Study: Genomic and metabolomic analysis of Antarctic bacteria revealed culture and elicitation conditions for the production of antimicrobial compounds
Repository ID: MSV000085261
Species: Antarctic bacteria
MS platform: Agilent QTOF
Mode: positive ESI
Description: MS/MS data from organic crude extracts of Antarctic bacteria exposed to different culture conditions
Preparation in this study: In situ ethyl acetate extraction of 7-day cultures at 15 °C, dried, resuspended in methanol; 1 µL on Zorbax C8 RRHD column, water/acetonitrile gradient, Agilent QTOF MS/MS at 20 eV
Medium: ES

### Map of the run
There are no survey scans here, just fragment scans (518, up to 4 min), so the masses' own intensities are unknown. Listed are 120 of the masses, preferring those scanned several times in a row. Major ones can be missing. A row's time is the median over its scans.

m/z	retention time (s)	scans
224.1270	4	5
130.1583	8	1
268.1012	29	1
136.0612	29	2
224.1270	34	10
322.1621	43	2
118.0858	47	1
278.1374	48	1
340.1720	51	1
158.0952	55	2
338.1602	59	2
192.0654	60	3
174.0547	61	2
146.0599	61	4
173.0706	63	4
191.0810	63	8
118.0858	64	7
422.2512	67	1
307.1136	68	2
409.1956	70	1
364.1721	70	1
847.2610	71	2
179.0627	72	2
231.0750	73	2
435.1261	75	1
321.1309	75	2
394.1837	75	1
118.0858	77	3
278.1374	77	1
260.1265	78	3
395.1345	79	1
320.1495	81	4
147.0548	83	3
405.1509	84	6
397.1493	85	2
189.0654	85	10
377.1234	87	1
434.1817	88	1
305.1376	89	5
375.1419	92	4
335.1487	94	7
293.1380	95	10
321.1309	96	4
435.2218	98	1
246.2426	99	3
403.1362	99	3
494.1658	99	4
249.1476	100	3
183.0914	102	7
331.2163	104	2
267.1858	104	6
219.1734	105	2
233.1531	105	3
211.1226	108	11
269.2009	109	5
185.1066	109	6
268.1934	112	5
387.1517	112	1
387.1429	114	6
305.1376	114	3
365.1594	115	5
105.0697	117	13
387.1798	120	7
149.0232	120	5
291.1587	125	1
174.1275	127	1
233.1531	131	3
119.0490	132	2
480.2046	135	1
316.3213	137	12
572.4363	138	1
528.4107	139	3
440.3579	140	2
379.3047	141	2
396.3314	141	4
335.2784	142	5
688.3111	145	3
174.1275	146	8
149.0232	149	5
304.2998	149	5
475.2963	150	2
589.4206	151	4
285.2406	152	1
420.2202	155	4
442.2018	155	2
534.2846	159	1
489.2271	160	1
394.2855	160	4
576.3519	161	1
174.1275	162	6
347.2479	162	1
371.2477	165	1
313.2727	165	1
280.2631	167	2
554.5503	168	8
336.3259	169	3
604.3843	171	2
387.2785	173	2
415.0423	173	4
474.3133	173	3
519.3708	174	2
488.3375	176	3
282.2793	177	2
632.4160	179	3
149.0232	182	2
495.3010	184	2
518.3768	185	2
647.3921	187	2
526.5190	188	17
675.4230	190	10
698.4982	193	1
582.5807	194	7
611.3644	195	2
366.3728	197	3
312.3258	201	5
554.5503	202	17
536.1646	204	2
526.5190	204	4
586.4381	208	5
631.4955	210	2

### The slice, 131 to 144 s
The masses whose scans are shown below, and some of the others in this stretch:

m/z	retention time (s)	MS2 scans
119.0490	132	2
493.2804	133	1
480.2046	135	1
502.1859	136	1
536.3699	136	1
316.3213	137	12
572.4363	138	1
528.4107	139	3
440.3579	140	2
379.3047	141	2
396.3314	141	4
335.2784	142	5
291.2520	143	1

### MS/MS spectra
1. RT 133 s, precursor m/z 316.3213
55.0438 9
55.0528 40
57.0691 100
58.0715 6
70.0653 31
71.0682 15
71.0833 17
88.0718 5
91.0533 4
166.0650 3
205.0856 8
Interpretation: Tentatively 2-[2-hydroxyethyl(pentadecyl)amino]ethanol, CCCCCCCCCCCCCCCN(CCO)CCO or a related isomer (C19H41NO2, [M+H]+). Estimated probability 0.53. Class: Organonitrogen compounds.
Peak formulas, by exact mass:
  55.0528 = C4H7+
  57.0691 = C4H9+
  70.0653 = C4H8N+

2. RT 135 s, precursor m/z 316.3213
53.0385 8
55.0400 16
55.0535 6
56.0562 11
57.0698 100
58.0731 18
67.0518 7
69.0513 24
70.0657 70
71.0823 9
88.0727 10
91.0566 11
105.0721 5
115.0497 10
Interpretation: Tentatively 2-[2-hydroxyethyl(pentadecyl)amino]ethanol, CCCCCCCCCCCCCCCN(CCO)CCO or a related isomer (C19H41NO2, [M+H]+). Estimated probability 0.51. Class: Organonitrogen compounds. This scan alone may not settle the call.
Peak formulas, by exact mass:
  53.0385 = C4H5+
  55.0535 = C4H7+
  57.0698 = C4H9+
  70.0657 = C4H8N+

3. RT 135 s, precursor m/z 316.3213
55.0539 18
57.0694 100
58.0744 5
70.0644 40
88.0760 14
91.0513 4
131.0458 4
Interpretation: Tentatively 2-[2-hydroxyethyl(pentadecyl)amino]ethanol, CCCCCCCCCCCCCCCN(CCO)CCO or a related isomer (C19H41NO2, [M+H]+). Estimated probability 0.55. Class: Organonitrogen compounds.
Peak formulas, by exact mass:
  55.0539 = C4H7+
  57.0694 = C4H9+
  70.0644 = C4H8N+
  88.0760 = C4H10NO+

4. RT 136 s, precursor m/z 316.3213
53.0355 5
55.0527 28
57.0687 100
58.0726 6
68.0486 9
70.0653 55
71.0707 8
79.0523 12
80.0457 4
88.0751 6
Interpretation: Tentatively 2-[2-hydroxyethyl(pentadecyl)amino]ethanol, CCCCCCCCCCCCCCCN(CCO)CCO or a related isomer (C19H41NO2, [M+H]+). Estimated probability 0.55. Class: Organonitrogen compounds.
Peak formulas, by exact mass:
  55.0527 = C4H7+
  57.0687 = C4H9+
  68.0486 = C4H6N+
  70.0653 = C4H8N+
  79.0523 = C6H7+
  88.0751 = C4H10NO+

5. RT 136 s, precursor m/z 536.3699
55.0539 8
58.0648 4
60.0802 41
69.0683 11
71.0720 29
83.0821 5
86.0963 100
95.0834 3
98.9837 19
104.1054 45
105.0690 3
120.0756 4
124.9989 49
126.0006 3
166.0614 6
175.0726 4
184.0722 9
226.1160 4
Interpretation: [M+H]+ of LPC 19:1, C27H54NO7P. Estimated probability 0.95.
Peak formulas, by exact mass:
  55.0539 = C4H7+
  58.0648 = C3H8N+
  60.0802 = C3H10N+
  69.0683 = C5H9+
  86.0963 = C5H12N+
  98.9837 = H4O4P+
  104.1054 = C5H14NO+
  124.9989 = C2H6O4P+
  166.0614 = C5H13NO3P+
  184.0722 = C5H15NO4P+

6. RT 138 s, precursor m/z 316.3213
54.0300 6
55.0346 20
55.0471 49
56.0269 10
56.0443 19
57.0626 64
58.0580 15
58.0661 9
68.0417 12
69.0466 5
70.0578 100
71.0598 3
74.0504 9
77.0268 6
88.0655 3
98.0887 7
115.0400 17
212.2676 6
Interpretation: The ion is C19H42NO2+. This scan alone may not settle the call. Much of the strong signal is not assigned to this ion.

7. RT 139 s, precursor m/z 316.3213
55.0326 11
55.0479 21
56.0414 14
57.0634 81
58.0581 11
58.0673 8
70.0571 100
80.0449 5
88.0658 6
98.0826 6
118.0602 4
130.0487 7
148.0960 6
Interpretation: Tentative composition C19H42NO2+. This scan alone may not settle the call. Much of the strong signal is not assigned to this ion.

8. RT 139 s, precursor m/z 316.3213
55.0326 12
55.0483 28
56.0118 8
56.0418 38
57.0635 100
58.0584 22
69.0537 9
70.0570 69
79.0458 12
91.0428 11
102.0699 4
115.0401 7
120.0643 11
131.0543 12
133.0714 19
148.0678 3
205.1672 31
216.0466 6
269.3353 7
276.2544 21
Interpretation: Tentative composition C19H42NO2+. This scan alone may not settle the call. Much of the strong signal is not assigned to this ion.

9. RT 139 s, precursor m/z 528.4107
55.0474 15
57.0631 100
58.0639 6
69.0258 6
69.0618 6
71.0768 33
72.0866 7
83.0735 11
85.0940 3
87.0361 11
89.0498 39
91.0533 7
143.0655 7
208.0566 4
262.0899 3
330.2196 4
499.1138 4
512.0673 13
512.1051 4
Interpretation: Tentative composition C26H58NO9+. This scan alone may not settle the call. Much of the strong signal is not assigned to this ion.

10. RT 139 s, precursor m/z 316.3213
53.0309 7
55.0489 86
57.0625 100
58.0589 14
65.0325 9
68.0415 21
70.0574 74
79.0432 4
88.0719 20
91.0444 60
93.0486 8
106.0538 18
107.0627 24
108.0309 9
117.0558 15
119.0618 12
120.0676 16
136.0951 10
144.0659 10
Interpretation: Tentative composition C19H42NO2+. This scan alone may not settle the call. Much of the strong signal is not assigned to this ion.

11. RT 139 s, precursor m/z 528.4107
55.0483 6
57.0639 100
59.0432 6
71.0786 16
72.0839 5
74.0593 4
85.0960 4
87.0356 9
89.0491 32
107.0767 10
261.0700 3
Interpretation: Tentative composition C26H58NO9+. This scan alone may not settle the call. Much of the strong signal is not assigned to this ion.

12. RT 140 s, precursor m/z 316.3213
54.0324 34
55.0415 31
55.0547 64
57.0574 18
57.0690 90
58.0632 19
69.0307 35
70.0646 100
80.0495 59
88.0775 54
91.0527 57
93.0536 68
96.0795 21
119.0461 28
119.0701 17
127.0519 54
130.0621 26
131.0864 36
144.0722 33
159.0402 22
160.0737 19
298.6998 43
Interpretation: Tentative composition C19H42NO2+. This scan alone may not settle the call.

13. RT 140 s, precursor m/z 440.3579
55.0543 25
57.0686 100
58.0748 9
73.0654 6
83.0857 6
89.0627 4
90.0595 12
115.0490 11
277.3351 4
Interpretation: Ion C22H50NO7+, likely [M+NH4]+ of C22H46O7; structure open. Estimated probability 0.82. Class: Organooxygen compounds.
Chance of each structure for C22H46O7 [M+NH4]+:
  CCCCCCCCCCOCCOCCOCCOCCOCCOCCO, p=50%
  not listed, p=50%
Peak formulas, by exact mass:
  55.0543 = C4H7+
  57.0686 = C4H9+
  73.0654 = C4H9O+
  83.0857 = C6H11+

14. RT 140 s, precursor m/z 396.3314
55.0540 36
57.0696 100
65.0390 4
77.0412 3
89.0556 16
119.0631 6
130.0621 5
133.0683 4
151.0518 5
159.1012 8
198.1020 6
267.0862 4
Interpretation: Tentative composition C20H46NO6+. Estimated probability 0.68.
Chance of each structure for C20H42O6 [M+NH4]+:
  2-[2-[2-[2-(2-decoxyethoxy)ethoxy]ethoxy]ethoxy]ethanol, CCCCCCCCCCOCCOCCOCCOCCOCCO, p=16%
  CCCCC(CC)CCCOCCOCCOCCOCCOCCO, p=6%
  CCCCCCC(C)CCOCCOCCOCCOCCOCCO, p=4%
  not listed, p=74%
Peak formulas, by exact mass:
  55.0540 = C4H7+
  57.0696 = C4H9+
  65.0390 = C5H5+
  159.1012 = C8H15O3+

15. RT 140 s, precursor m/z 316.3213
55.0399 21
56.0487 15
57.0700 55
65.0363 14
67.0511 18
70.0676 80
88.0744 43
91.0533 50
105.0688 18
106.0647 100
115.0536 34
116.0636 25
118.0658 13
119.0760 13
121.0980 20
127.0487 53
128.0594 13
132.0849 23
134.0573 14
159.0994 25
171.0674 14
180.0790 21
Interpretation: The ion is C19H42NO2+. This scan alone may not settle the call.

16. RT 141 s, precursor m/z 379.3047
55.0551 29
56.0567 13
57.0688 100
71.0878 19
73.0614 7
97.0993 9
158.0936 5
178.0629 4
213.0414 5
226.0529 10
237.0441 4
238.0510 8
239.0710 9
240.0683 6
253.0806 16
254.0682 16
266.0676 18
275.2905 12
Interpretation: Tentative composition C20H43O6+. Another ion of the same compound would help confirm this. Estimated probability 0.75.
Peak formulas, by exact mass:
  55.0551 = C4H7+
  57.0688 = C4H9+
  97.0993 = C7H13+

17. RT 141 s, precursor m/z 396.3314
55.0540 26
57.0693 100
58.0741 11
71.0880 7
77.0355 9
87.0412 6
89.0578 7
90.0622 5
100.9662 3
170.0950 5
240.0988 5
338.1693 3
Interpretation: Tentative composition C20H46NO6+. Estimated probability 0.68.
Chance of each structure for C20H42O6 [M+NH4]+:
  2-[2-[2-[2-(2-decoxyethoxy)ethoxy]ethoxy]ethoxy]ethanol, CCCCCCCCCCOCCOCCOCCOCCOCCO, p=16%
  CCCCC(CC)CCCOCCOCCOCCOCCOCCO, p=6%
  CCCCCCC(C)CCOCCOCCOCCOCCOCCO, p=4%
  not listed, p=74%
Peak formulas, by exact mass:
  55.0540 = C4H7+
  57.0693 = C4H9+
  89.0578 = C4H9O2+

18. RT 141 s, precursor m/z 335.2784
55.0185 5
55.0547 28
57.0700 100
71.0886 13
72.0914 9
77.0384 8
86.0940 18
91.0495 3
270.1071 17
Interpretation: Tentative composition C18H39O5+. Estimated probability 0.72.
Chance of each structure for C18H38O5 [M+H]+:
  2-[2-[2-(2-decoxyethoxy)ethoxy]ethoxy]ethanol, CCCCCCCCCCOCCOCCOCCOCCO, p=25%
  2-[2-[2-[2-(8-methylnonoxy)ethoxy]ethoxy]ethoxy]ethanol, CC(C)CCCCCCCOCCOCCOCCOCCO, p=4%
  2-[2-[2-[2-(3-methylnonoxy)ethoxy]ethoxy]ethoxy]ethanol, CCCCCCC(C)CCOCCOCCOCCOCCO, p=3%
  not listed, p=68%
Peak formulas, by exact mass:
  55.0185 = C3H3O+
  55.0547 = C4H7+
  57.0700 = C4H9+
  77.0384 = C6H5+

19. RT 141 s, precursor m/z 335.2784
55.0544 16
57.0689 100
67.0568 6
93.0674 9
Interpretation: Ion C18H39O5+, likely [M+H]+ of C18H38O5; structure open. Estimated probability 0.92. Class: Organooxygen compounds. This scan alone may not settle the call.
Chance of each structure for C18H38O5 [M+H]+:
  2-[2-[2-(2-decoxyethoxy)ethoxy]ethoxy]ethanol, CCCCCCCCCCOCCOCCOCCOCCO, p=42%
  2-[2-[2-[2-(3-methylnonoxy)ethoxy]ethoxy]ethoxy]ethanol, CCCCCCC(C)CCOCCOCCOCCOCCO, p=5%
  not listed, p=53%
Peak formulas, by exact mass:
  55.0544 = C4H7+
  57.0689 = C4H9+

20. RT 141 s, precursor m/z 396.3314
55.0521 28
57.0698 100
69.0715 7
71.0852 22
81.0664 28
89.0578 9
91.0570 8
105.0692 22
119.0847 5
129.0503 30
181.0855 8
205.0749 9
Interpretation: Ion C20H46NO6+, likely [M+NH4]+ of C20H42O6; structure open. Estimated probability 0.71. Class: Organooxygen compounds. This scan alone may not settle the call.
Peak formulas, by exact mass:
  57.0698 = C4H9+
  71.0852 = C5H11+
  89.0578 = C4H9O2+
  105.0692 = C8H9+
  119.0847 = C9H11+

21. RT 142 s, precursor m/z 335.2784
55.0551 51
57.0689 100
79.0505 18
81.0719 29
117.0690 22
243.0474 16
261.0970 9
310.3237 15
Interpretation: Tentative composition C18H39O5+. Estimated probability 0.65.
Chance of each structure for C18H38O5 [M+H]+:
  2-[2-[2-(2-decoxyethoxy)ethoxy]ethoxy]ethanol, CCCCCCCCCCOCCOCCOCCOCCO, p=14%
  not listed, p=86%
Peak formulas, by exact mass:
  55.0551 = C4H7+
  57.0689 = C4H9+
  117.0690 = C9H9+

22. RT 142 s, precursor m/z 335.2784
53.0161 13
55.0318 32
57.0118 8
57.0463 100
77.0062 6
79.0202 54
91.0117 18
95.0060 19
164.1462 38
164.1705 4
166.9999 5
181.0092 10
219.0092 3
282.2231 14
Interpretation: Tentative composition C18H39O5+. This scan alone may not settle the call. Much of the strong signal is not assigned to this ion.

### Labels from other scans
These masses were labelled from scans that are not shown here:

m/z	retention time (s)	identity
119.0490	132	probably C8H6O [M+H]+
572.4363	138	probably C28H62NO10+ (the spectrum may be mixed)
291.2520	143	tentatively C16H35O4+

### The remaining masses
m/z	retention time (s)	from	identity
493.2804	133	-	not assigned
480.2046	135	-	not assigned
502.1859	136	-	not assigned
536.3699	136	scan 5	LPC 19:1, C27H54NO7P [M+H]+
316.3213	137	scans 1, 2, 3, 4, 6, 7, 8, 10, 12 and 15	tentatively 2-[2-hydroxyethyl(pentadecyl)amino]ethanol or an isomer, C19H41NO2 [M+H]+, usually a lab contaminant
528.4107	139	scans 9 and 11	tentatively C26H58NO9+ (the spectrum may be mixed)
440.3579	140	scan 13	probably C22H46O7 [M+NH4]+
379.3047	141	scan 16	tentatively C20H43O6+
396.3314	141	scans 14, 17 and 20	probably C20H42O6 [M+NH4]+
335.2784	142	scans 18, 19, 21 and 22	probably C18H38O5 [M+H]+